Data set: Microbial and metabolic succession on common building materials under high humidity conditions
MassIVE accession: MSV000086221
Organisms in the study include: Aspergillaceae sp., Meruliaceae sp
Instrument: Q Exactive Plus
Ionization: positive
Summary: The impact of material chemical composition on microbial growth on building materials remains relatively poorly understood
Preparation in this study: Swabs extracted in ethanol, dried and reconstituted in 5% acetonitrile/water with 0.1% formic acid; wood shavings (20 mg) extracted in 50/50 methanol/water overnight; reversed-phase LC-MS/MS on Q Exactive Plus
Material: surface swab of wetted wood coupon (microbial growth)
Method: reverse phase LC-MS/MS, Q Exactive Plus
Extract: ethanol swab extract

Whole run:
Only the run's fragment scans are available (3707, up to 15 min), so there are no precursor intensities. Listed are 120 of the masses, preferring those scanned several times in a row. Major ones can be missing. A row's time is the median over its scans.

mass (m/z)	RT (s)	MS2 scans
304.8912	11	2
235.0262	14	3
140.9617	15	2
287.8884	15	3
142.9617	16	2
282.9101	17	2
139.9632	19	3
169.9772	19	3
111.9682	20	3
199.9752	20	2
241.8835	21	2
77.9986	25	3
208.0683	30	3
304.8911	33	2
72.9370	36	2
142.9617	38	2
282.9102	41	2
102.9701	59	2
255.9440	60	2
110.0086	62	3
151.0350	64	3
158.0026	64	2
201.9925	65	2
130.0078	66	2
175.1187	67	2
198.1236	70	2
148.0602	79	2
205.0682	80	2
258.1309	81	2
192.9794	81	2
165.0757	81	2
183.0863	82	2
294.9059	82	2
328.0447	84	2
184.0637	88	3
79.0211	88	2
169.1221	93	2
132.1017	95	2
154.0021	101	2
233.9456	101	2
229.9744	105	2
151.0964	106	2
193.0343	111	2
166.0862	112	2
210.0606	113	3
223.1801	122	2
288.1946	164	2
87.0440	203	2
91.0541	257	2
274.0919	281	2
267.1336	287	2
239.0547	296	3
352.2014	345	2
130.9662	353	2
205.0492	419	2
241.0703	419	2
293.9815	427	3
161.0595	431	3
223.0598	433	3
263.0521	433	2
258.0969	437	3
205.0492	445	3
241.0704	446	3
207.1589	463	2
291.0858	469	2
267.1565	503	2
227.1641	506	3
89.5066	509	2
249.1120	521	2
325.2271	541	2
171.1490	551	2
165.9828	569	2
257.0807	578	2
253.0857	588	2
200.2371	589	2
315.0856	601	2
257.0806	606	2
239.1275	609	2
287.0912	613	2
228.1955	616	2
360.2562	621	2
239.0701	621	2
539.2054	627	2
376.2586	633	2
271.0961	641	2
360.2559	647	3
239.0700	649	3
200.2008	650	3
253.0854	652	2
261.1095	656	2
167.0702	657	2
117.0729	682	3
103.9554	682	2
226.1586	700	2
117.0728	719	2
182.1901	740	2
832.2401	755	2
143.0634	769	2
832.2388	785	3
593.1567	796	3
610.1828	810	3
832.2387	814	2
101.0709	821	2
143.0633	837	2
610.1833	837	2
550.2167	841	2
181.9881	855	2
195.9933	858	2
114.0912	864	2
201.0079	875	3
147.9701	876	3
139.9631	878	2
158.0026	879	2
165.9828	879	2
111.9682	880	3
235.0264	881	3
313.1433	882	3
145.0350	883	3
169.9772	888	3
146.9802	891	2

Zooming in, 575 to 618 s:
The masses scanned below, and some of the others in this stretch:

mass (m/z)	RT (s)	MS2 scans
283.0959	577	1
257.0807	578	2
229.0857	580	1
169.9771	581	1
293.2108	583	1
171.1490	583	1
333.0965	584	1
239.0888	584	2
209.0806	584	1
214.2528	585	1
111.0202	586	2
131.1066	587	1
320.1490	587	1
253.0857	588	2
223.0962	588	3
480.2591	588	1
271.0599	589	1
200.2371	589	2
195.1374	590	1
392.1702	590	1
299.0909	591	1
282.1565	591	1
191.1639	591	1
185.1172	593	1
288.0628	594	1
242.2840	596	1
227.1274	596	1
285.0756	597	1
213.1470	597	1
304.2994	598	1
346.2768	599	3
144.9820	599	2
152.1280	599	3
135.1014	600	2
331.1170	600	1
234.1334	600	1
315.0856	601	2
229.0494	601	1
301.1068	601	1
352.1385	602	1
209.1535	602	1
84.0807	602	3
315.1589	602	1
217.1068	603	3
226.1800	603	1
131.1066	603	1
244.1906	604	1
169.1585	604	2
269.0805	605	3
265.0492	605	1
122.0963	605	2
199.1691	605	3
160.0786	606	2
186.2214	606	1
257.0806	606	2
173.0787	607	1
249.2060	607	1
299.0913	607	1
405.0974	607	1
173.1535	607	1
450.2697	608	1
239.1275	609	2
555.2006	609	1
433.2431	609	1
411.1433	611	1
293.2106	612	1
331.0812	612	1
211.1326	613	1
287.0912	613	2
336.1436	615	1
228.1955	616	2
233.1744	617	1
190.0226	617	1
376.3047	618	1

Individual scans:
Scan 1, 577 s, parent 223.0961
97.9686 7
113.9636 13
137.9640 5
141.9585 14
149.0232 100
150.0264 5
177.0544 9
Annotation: [M+H]+ of C12H14O4; best candidate, uncertain: Diethyl phthalate, CCOC(=O)c1ccccc1C(=O)OCC. Estimated probability 0.63. Class: Benzene and substituted derivatives.
Candidates for C12H14O4 [M+H]+, with the chance of each:
0.63 Diethyl phthalate, CCOC(=O)c1ccccc1C(=O)OCC
0.37 not listed
Peaks:
149.0232 C8H5O3+ (loss of C4H10O)
177.0544 C10H9O3+ (loss of C2H6O)

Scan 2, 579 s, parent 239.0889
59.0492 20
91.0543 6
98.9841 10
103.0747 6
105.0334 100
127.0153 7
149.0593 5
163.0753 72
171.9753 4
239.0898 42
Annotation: [M+Na]+ of C10H16O5; best candidate, uncertain: Lactone G (AA-DEG), O=C1CCCCC(=O)OCCOCCO1. This ion alone may not settle the call. Estimated probability 0.58.
Peaks:
59.0492 C3H7O+
91.0543 C7H7+
103.0747 C5H11O2+
105.0334 C7H5O+
149.0593 C9H9O2+
163.0753 C10H11O2+
239.0898 C10H16NaO5+ precursor

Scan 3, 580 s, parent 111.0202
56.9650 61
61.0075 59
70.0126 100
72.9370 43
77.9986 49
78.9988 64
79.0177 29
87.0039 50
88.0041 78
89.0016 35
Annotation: Unknown.

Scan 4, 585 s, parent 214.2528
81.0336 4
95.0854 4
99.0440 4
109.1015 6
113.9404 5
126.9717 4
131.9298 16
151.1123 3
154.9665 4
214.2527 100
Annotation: The ion is C14H32N+.

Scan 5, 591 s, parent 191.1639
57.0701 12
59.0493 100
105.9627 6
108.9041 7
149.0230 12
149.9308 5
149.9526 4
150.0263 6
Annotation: C10H23O3+; most likely C10H22O3 as [M+H]+. No structure assigned. Estimated probability 0.96. Class: Organooxygen compounds.
Candidates for C10H22O3 [M+H]+, with the chance of each:
0.17 1-(1-butoxypropan-2-yloxy)propan-2-ol, CCCCOCC(C)OCC(C)O
0.03 3-(3-butoxypropoxy)propan-1-ol, CCCCOCCCOCCCO (in silico)
0.80 not listed
Peaks:
57.0701 C4H9+
59.0493 C3H7O+

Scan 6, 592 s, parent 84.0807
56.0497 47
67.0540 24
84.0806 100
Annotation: The ion is C5H10N+. Estimated probability 1.00.
Candidates for C5H11NO [M+H-H2O]+, with the chance of each:
0.17 Prolinol, OCC1CCCN1
0.83 not listed
Peaks:
56.0497 C3H6N+ (loss of C2H4)
67.0540 C5H7+ (loss of NH3)
84.0806 C5H10N+ precursor

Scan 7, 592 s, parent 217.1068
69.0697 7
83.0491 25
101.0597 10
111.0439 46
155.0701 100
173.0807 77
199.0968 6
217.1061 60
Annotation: The ion is C10H17O5+. Estimated probability 0.93.
Peaks:
69.0697 C5H9+
83.0491 C5H7O+
101.0597 C5H9O2+
111.0439 C6H7O2+
155.0701 C8H11O3+ (loss of C2H6O2)
173.0807 C8H13O4+ (loss of C2H4O)
199.0968 C10H15O4+ (loss of H2O)
217.1061 C10H17O5+ precursor

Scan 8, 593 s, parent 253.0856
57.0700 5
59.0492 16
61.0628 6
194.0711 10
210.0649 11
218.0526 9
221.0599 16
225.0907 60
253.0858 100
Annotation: The ion is C16H13O3+. Estimated probability 0.94.
Candidates for C16H12O3 [M+H]+, with the chance of each:
0.07 3-methoxybenzo[b][1]benzoxepine-8-carbaldehyde, COc1ccc2c(c1)C=Cc1cc(C=O)ccc1O2
0.04 2-(2-methoxyphenyl)-1-benzofuran-5-carbaldehyde, COc1ccccc1-c1cc2cc(C=O)ccc2o1
0.89 not listed
Peaks:
221.0599 C15H9O2+ (loss of CH4O)
225.0907 C15H13O2+ (loss of CO)
253.0858 C16H13O3+ precursor

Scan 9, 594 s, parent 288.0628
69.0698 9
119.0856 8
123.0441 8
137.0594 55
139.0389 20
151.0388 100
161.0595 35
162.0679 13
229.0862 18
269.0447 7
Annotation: Ranked ion formulas (unconfirmed): C11H15NO6P+, score 0.58. If right, neutral C11H14NO6P, [M+H]+. Assuming C11H15NO6P+: fragments: 161.0595 C10H9O2+, 151.0388 C8H7O3+, 139.0389 C7H7O3+, 137.0594 C8H9O2+, 123.0441 C7H7O2+, 119.0856 C9H11+, 69.0698 C5H9+.

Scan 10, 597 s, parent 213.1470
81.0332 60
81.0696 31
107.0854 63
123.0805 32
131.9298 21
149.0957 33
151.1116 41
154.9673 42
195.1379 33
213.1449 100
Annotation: Low-mass fragments fit 151.1116 C10H15O+, 123.0805 C8H11O+, 107.0854 C8H11+, 81.0696 C6H9+, 81.0332 C5H5O+.

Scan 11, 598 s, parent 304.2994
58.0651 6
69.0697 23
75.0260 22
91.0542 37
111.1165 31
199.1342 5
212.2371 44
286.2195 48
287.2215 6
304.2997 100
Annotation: The ion is C21H38N+. Estimated probability 1.00. Class: Benzene and substituted derivatives.
Peaks:
58.0651 C3H8N+
69.0697 C5H9+
91.0542 C7H7+
111.1165 C8H15+
212.2371 C14H30N+ (loss of C7H8)
304.2997 C21H38N+ precursor

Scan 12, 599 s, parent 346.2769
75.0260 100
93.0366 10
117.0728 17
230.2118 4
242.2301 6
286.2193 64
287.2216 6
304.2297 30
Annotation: Best formula C19H39NO2S as [M+H]+; not identified further.
Peaks:
75.0260 C3H7S+
93.0366 C3H9OS+
117.0728 C6H13S+
230.2118 C13H28NO2+
286.2193 C16H32NOS+ (loss of C3H8O)
304.2297 C16H34NO2S+ (loss of C3H6)

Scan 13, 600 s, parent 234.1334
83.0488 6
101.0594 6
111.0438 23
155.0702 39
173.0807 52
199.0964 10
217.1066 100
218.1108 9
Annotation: The ion is C10H20NO5+. Estimated probability 1.00.
Peaks:
83.0488 C5H7O+
101.0594 C5H9O2+
111.0438 C6H7O2+
155.0702 C8H11O3+
173.0807 C8H13O4+ (loss of C2H7NO)
199.0964 C10H15O4+ (loss of H2O + NH3)
217.1066 C10H17O5+ (loss of NH3)

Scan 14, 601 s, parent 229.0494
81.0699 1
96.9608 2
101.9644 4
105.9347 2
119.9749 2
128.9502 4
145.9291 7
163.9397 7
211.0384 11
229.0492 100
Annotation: Ion formula probably C13H9O4+.

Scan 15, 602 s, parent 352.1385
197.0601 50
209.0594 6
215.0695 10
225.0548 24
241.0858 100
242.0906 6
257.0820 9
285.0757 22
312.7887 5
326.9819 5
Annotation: Ion formula probably C17H22NO7+. This ion alone may not settle the call. Estimated probability 0.50.
Peaks:
209.0594 C14H9O2+
215.0695 C13H11O3+
225.0548 C14H9O3+
241.0858 C15H13O3+
285.0757 C16H13O5+

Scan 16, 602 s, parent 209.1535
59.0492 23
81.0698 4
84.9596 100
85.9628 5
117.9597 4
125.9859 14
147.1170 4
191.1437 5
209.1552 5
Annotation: The ion is C13H21O2+. This scan alone may not settle the call. Much of the strong signal is not assigned to this ion.

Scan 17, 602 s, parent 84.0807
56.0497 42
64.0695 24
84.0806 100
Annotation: The ion is C5H10N+. This scan alone may not settle the call. Estimated probability 0.98.
Candidates for C5H9N [M+H]+, with the chance of each:
0.14 Pentanenitrile, CCCCC#N
0.06 2-Methylbutyronitrile, CCC(C)C#N
0.80 not listed
Peaks:
56.0497 C3H6N+ (loss of C2H4)
84.0806 C5H10N+ precursor

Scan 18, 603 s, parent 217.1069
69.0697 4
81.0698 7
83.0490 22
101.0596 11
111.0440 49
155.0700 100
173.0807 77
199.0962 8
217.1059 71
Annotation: The ion is C10H17O5+. Estimated probability 0.99.
Peaks:
69.0697 C5H9+
81.0698 C6H9+
83.0490 C5H7O+
101.0596 C5H9O2+
111.0440 C6H7O2+
155.0700 C8H11O3+ (loss of C2H6O2)
173.0807 C8H13O4+ (loss of C2H4O)
199.0962 C10H15O4+ (loss of H2O)
217.1059 C10H17O5+ precursor

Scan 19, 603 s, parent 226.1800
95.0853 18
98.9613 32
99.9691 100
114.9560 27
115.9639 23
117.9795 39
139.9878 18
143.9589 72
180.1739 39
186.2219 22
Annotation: The ion is C13H24NO2+. Much of the strong signal is not assigned to this ion.

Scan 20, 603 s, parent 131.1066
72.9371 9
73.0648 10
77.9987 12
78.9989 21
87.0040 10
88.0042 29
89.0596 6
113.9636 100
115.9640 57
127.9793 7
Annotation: The ion is C7H15O2+. This ion alone may not settle the call. Much of the strong signal is not assigned to this ion.

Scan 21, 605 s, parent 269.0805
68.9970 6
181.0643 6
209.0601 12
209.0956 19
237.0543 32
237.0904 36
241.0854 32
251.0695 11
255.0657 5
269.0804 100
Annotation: The ion is C16H13O4+. Estimated probability 1.00.
Peaks:
68.9970 C3HO2+
181.0643 C13H9O+ (loss of C3H4O3)
209.0601 C14H9O2+ (loss of C2H4O2)
237.0543 C15H9O3+ (loss of CH4O)
241.0854 C15H13O3+ (loss of CO)
251.0695 C16H11O3+ (loss of H2O)
255.0657 C15H11O4+ (loss of CH2)
269.0804 C16H13O4+ precursor

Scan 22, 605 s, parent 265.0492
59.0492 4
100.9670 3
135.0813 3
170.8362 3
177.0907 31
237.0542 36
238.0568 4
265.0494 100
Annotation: Ion formula probably C16H9O4+. Estimated probability 0.74.
Peaks:
237.0542 C15H9O3+ (loss of CO)
265.0494 C16H9O4+ precursor

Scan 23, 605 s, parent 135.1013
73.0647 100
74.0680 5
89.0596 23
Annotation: Likely 2-(2-Ethoxyethoxy)ethanol, CCOCCOCCO (C6H14O3, [M+H]+). Estimated probability 0.80. Class: Organooxygen compounds.
Candidates for C6H14O3 [M+H]+, with the chance of each:
0.80 2-(2-Ethoxyethoxy)ethanol, CCOCCOCCO
0.20 not listed
Peaks:
73.0647 C4H9O+ (loss of C2H6O2)
89.0596 C4H9O2+ (loss of C2H6O)

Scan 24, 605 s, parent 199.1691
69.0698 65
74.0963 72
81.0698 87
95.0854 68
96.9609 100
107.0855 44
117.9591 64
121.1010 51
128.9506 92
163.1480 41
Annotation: C12H23O2+; most likely C12H22O2 as [M+H]+. No structure assigned. Estimated probability 0.80.
Peaks:
69.0698 C5H9+
81.0698 C6H9+
95.0854 C7H11+
107.0855 C8H11+
121.1010 C9H13+
163.1480 C12H19+ (loss of 2 H2O)

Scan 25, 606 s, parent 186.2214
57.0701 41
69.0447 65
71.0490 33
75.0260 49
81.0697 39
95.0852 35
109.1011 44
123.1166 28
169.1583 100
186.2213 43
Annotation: Ion formula probably C12H28N+. Much of the strong signal is not assigned to this ion.

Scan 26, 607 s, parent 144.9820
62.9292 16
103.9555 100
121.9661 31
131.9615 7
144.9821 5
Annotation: Likely inorganic or metal-containing ion. Estimated probability 0.80.

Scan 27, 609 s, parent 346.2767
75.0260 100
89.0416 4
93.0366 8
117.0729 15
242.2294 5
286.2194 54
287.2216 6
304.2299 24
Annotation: Ion formula probably C19H40NO2S+. This ion alone may not settle the call. Estimated probability 0.69.
Peaks:
75.0260 C3H7S+
89.0416 C4H9S+
93.0366 C3H9OS+
117.0729 C6H13S+
286.2194 C16H32NOS+ (loss of C3H8O)
304.2299 C16H34NO2S+ (loss of C3H6)

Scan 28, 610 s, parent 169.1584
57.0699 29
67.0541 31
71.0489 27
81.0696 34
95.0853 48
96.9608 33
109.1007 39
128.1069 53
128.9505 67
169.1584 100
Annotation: C11H21O+; most likely C11H20O as [M+H]+. No structure assigned. Estimated probability 0.80.
Candidates for C11H20O [M+H]+, with the chance of each:
0.06 4,8-Dimethylnona-3,7-dien-2-ol, CC(C)=CCCC(C)=CC(C)O
0.04 2-Methylisoborneol, CC1(O)CC2CCC1(C)C2(C)C
0.90 not listed
Peaks:
57.0699 C4H9+
67.0541 C5H7+
71.0489 C4H7O+ (loss of C7H14)
81.0696 C6H9+ (loss of C5H12O)
95.0853 C7H11+ (loss of C4H10O)
109.1007 C8H13+ (loss of C3H8O)
169.1584 C11H21O+ precursor

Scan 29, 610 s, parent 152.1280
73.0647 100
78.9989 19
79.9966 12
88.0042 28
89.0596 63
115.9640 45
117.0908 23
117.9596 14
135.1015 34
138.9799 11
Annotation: [M+NH4]+ of C6H14O3; best candidate, uncertain: 2-(2-Ethoxyethoxy)ethanol, CCOCCOCCO. Estimated probability 0.67. Class: Organooxygen compounds.
Candidates for C6H14O3 [M+NH4]+, with the chance of each:
0.67 2-(2-Ethoxyethoxy)ethanol, CCOCCOCCO
0.33 not listed
Peaks:
73.0647 C4H9O+
89.0596 C4H9O2+
117.0908 C6H13O2+ (loss of H2O + NH3)
135.1015 C6H15O3+ (loss of NH3)

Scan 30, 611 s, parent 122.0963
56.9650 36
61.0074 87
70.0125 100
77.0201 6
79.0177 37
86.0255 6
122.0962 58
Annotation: Ion formula probably C8H12N+. This ion alone may not settle the call. Much of the strong signal is not assigned to this ion.

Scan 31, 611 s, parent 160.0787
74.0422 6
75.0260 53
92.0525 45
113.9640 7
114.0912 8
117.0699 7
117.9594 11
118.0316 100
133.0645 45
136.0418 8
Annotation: Ion formula probably C7H14NOS+. Estimated probability 0.57.
Peaks:
75.0260 C3H7S+ (loss of C4H7NO)
92.0525 C3H10NS+ (loss of C4H4O)
114.0912 C6H12NO+ (loss of CH2S)
118.0316 C4H8NOS+ (loss of C3H6)

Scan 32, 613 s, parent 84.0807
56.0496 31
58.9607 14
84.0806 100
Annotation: The ion is C5H10N+. This scan alone may not settle the call. Estimated probability 0.98.
Candidates for C5H9N [M+H]+, with the chance of each:
0.14 Pentanenitrile, CCCCC#N
0.07 2-Methylbutyronitrile, CCC(C)C#N
0.79 not listed
Peaks:
56.0496 C3H6N+ (loss of C2H4)
84.0806 C5H10N+ precursor

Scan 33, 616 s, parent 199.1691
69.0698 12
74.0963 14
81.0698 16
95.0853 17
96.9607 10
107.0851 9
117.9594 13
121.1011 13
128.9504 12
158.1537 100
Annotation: C12H23O2+; most likely C12H22O2 as [M+H]+. No structure assigned. Much of the strong signal is not assigned to this ion.

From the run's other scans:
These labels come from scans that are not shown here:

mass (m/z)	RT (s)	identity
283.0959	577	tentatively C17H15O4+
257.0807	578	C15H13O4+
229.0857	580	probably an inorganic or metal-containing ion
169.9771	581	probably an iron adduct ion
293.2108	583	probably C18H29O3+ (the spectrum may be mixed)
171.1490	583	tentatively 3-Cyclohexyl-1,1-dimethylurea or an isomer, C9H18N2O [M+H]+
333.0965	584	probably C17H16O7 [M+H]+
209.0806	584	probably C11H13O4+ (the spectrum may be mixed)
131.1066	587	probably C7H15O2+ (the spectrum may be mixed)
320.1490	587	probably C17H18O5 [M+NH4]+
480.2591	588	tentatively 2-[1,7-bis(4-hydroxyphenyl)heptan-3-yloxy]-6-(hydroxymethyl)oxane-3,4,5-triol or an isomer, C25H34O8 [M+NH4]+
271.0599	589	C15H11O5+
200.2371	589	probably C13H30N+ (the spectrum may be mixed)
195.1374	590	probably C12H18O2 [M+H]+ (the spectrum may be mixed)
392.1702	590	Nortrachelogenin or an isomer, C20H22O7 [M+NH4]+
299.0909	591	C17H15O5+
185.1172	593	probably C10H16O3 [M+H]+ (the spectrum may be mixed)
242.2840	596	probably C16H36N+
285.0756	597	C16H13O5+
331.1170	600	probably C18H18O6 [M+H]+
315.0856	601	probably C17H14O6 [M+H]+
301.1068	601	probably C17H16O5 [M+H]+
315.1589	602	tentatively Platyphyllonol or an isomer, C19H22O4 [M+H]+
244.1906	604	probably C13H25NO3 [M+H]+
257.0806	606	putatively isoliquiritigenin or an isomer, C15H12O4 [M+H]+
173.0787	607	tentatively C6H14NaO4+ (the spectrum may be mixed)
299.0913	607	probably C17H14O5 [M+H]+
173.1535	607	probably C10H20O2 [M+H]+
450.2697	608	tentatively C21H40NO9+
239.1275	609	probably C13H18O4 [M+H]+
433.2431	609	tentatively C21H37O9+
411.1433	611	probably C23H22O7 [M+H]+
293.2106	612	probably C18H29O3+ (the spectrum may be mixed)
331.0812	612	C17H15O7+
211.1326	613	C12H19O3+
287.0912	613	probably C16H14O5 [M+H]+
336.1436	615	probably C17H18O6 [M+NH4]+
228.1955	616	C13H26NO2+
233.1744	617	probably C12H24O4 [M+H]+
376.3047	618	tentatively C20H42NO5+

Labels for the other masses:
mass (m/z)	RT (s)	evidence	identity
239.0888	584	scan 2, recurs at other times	tentatively Lactone G (AA-DEG), C10H16O5 [M+Na]+, usually a lab contaminant (perhaps background, or a peak's tail)
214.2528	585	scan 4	probably C14H32N+
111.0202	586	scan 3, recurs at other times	unlabelled (perhaps background, or a peak's tail)
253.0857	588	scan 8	C16H13O3+
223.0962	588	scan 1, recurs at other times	tentatively Diethyl phthalate, C12H14O4 [M+H]+, usually a lab contaminant (perhaps background, or a peak's tail)
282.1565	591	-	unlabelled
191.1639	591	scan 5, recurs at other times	probably C10H22O3 [M+H]+ (perhaps background, or a peak's tail)
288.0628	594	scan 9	unlabelled
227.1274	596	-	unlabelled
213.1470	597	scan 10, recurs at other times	unlabelled (perhaps background, or a peak's tail)
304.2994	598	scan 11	C21H38N+
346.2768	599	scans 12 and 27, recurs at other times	probably C19H39NO2S [M+H]+ (perhaps background, or a peak's tail)
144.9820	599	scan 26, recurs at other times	probably an inorganic or metal-containing ion (perhaps background, or a peak's tail)
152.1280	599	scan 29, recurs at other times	tentatively 2-(2-Ethoxyethoxy)ethanol, C6H14O3 [M+NH4]+, usually a lab contaminant (perhaps background, or a peak's tail)
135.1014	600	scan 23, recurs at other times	likely 2-(2-Ethoxyethoxy)ethanol, C6H14O3 [M+H]+, usually a lab contaminant (perhaps background, or a peak's tail)
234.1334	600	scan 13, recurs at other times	C10H20NO5+ (perhaps background, or a peak's tail)
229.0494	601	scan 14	tentatively C13H9O4+
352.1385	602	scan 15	tentatively C17H22NO7+
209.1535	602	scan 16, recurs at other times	probably C13H21O2+ (the spectrum may be mixed) (perhaps background, or a peak's tail)
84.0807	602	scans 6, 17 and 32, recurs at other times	C5H10N+ (perhaps background, or a peak's tail)
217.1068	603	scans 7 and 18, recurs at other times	C10H17O5+ (perhaps background, or a peak's tail)
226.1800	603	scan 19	probably C13H24NO2+ (the spectrum may be mixed)
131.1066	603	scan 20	probably C7H15O2+ (the spectrum may be mixed)
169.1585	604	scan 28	probably C11H20O [M+H]+
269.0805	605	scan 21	C16H13O4+
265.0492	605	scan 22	tentatively C16H9O4+
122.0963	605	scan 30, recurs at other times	tentatively C8H12N+ (the spectrum may be mixed) (perhaps background, or a peak's tail)
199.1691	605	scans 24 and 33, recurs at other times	probably C12H22O2 [M+H]+ (perhaps background, or a peak's tail)
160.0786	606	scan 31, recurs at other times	tentatively C7H14NOS+ (perhaps background, or a peak's tail)
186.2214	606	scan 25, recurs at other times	tentatively C12H28N+ (the spectrum may be mixed) (perhaps background, or a peak's tail)
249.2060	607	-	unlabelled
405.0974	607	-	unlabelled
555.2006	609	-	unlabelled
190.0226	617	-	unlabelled